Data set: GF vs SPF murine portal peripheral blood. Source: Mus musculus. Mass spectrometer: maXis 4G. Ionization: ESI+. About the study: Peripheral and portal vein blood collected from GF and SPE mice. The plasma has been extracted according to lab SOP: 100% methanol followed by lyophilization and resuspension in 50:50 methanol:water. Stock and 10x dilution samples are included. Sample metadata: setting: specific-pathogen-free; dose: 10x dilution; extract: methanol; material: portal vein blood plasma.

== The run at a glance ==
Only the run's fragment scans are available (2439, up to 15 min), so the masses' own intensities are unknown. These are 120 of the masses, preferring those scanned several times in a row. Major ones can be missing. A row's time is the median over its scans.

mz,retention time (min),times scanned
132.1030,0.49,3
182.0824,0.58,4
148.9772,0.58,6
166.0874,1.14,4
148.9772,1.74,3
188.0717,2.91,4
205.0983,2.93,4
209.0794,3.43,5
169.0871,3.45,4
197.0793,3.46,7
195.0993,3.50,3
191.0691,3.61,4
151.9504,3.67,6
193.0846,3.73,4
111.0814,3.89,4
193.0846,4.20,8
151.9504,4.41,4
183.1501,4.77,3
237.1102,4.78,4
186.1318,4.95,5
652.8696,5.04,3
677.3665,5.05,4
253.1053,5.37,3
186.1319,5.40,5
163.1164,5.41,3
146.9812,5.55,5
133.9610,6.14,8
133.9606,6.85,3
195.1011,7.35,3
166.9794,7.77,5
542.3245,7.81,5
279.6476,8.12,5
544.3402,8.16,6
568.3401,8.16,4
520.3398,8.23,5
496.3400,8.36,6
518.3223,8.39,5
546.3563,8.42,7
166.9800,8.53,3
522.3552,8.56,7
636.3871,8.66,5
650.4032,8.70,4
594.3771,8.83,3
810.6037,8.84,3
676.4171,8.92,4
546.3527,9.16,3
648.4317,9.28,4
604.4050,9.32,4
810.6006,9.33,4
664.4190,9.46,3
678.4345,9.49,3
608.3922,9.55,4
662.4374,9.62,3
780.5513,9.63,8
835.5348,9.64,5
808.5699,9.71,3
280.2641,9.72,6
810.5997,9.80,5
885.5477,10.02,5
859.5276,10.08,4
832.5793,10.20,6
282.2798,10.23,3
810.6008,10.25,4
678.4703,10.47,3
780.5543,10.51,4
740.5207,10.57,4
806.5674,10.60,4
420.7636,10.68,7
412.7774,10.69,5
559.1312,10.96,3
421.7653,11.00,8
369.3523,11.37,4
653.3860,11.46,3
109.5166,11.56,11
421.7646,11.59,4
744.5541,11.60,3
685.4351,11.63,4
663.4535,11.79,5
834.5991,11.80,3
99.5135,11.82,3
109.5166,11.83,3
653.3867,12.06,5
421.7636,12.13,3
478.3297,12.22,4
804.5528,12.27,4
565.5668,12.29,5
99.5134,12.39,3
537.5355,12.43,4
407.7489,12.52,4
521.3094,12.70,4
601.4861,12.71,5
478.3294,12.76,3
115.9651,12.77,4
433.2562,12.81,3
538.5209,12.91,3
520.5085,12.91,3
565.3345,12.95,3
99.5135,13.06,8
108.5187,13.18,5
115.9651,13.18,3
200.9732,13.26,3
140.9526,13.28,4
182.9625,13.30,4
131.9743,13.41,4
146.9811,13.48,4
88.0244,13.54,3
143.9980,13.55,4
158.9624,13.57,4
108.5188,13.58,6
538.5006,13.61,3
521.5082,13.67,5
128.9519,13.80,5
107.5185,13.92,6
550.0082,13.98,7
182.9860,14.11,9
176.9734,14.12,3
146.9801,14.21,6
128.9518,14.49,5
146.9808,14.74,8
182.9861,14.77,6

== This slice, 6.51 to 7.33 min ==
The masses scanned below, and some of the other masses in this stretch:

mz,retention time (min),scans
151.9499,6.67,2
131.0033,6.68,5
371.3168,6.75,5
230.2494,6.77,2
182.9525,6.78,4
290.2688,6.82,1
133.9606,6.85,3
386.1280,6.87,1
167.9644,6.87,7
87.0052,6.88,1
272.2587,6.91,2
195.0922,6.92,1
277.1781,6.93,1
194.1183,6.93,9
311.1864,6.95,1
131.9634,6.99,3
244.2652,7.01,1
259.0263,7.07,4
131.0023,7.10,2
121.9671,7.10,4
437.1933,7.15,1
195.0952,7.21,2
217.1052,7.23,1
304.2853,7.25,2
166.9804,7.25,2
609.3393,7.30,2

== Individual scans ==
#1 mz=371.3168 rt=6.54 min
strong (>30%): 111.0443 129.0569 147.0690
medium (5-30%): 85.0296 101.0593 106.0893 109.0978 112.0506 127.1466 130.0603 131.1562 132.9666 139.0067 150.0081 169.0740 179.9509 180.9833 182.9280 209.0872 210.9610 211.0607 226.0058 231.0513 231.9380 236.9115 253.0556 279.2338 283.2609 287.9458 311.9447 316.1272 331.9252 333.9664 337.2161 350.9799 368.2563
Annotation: The ion is C22H43O4+. A better scan would help confirm this. Much of the strong signal is not assigned to this ion.

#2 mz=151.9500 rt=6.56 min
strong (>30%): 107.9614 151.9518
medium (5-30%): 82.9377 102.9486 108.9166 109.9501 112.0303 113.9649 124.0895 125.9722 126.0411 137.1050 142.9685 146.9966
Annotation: Likely inorganic or metal-containing ion.

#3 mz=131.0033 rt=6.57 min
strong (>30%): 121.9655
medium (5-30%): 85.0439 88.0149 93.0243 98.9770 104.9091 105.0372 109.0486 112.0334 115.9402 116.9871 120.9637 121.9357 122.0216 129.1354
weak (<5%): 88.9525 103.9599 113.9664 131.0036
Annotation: Likely inorganic or metal-containing ion.

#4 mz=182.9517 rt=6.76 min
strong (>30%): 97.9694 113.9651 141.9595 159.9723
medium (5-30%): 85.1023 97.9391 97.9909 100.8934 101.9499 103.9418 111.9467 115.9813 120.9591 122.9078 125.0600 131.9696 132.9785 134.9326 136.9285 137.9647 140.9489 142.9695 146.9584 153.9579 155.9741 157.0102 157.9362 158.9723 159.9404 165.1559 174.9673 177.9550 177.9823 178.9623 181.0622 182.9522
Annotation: Likely inorganic or metal-containing ion.

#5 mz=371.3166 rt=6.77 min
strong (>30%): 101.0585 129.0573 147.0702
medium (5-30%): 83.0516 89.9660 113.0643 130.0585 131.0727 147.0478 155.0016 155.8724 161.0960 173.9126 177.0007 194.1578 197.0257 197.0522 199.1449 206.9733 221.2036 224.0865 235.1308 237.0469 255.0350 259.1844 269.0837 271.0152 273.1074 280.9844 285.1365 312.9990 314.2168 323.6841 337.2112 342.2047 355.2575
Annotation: Tentative composition C22H43O4+. A better scan would help confirm this. Much of the strong signal is not assigned to this ion.

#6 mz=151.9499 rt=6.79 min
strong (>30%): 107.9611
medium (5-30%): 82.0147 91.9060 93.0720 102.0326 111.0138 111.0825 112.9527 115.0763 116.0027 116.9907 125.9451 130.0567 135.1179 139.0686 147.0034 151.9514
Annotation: Losses from the precursor: CO2 to 107.9611.

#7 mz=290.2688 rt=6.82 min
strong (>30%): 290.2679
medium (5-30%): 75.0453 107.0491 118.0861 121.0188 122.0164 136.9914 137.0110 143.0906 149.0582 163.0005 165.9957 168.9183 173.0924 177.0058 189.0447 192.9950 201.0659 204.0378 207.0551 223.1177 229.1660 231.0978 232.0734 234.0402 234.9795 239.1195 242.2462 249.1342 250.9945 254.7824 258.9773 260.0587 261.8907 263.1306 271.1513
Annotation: Not annotated.

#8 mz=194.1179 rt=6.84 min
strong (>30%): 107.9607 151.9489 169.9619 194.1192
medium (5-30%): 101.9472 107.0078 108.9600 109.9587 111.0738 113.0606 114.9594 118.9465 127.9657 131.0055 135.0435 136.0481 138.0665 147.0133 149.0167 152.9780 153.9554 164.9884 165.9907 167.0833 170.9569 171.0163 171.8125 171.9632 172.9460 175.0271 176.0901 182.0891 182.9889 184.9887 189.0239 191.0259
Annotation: Tentative composition C11H16NO2+. Much of the strong signal is not assigned to this ion.

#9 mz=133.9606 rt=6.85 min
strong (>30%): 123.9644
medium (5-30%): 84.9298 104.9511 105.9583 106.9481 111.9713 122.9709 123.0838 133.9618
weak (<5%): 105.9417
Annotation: Likely inorganic or metal-containing ion.

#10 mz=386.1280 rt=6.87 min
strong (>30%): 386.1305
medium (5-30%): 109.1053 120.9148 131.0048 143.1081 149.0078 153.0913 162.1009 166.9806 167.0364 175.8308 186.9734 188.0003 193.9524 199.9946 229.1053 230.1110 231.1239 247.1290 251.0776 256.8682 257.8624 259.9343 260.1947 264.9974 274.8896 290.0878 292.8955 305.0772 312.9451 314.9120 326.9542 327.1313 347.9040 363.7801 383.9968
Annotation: Tentative composition C18H20N5O3S+. A better scan would help confirm this.

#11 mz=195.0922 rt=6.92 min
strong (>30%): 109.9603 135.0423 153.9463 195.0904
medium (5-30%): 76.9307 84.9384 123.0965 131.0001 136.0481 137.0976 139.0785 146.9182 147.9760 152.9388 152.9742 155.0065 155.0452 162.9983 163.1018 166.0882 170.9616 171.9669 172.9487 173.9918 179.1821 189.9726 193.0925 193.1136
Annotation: Not annotated.

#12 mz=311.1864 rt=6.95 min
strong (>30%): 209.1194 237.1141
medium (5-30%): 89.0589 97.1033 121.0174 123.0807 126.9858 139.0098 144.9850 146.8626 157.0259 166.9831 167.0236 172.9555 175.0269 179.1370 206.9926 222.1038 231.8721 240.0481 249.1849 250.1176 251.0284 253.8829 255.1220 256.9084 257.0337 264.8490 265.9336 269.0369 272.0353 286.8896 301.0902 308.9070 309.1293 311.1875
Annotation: Tentative composition C17H27O5+. This spectrum alone may not be enough to confirm it. Much of the strong signal is not assigned to this ion.

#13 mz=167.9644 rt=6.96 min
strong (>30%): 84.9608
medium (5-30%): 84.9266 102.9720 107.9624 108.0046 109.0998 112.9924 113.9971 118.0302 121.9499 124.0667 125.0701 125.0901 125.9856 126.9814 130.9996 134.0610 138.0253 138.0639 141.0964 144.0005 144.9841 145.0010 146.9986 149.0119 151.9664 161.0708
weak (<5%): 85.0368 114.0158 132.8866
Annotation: Likely inorganic or metal-containing ion. A better scan would help confirm this.

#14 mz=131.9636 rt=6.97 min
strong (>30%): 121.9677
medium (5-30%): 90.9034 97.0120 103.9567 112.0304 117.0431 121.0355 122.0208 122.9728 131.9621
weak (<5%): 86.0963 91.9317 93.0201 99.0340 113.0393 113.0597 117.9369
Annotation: Likely inorganic or metal-containing ion.

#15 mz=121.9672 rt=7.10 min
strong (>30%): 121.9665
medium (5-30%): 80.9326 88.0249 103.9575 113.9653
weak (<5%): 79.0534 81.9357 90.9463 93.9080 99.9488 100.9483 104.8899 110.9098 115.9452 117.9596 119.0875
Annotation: Likely inorganic or metal-containing ion.

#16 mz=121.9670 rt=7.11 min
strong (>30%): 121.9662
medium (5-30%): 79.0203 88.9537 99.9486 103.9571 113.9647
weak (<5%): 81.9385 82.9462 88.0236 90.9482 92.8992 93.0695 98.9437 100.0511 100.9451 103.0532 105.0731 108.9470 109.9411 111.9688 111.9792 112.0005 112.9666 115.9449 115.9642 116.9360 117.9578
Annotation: Likely inorganic or metal-containing ion.

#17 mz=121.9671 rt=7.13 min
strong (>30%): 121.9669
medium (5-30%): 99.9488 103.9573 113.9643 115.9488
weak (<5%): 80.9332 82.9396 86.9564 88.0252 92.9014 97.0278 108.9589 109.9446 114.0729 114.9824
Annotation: Likely inorganic or metal-containing ion.

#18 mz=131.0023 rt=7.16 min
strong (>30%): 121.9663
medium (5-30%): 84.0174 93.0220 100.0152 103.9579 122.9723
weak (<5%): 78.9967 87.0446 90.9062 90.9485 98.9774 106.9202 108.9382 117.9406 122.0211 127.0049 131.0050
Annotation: Likely inorganic or metal-containing ion.

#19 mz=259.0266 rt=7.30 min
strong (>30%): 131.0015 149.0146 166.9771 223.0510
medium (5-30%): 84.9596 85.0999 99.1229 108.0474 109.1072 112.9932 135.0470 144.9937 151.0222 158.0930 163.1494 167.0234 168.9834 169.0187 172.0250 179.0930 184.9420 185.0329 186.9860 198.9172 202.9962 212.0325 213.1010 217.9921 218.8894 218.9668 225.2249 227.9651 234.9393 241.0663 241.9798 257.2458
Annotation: Losses from the precursor: HCl to 223.0510.

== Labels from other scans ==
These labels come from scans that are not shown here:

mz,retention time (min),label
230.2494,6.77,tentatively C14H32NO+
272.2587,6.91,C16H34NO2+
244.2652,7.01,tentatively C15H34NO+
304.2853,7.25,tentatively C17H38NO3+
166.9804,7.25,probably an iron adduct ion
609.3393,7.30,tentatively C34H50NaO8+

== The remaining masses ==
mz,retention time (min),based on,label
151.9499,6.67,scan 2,probably an inorganic or metal-containing ion
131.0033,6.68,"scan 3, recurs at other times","probably an inorganic or metal-containing ion (perhaps background, or a peak's tail)"
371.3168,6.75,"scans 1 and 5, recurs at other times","probably C22H43O4+ (the spectrum may be mixed) (perhaps background, or a peak's tail)"
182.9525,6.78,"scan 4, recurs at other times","probably an inorganic or metal-containing ion (perhaps background, or a peak's tail)"
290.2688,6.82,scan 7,unknown
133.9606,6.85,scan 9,probably an inorganic or metal-containing ion
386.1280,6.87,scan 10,tentatively C18H20N5O3S+
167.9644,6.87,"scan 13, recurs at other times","probably an inorganic or metal-containing ion (perhaps background, or a peak's tail)"
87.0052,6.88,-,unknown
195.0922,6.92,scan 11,unknown
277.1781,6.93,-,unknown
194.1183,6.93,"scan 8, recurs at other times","tentatively C11H16NO2+ (the spectrum may be mixed) (perhaps background, or a peak's tail)"
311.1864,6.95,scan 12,tentatively C17H27O5+ (the spectrum may be mixed)
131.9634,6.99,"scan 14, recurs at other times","probably an inorganic or metal-containing ion (perhaps background, or a peak's tail)"
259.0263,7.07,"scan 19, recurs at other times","unknown (perhaps background, or a peak's tail)"
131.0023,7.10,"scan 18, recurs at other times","probably an inorganic or metal-containing ion (perhaps background, or a peak's tail)"
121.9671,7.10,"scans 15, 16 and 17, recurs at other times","probably an inorganic or metal-containing ion (perhaps background, or a peak's tail)"
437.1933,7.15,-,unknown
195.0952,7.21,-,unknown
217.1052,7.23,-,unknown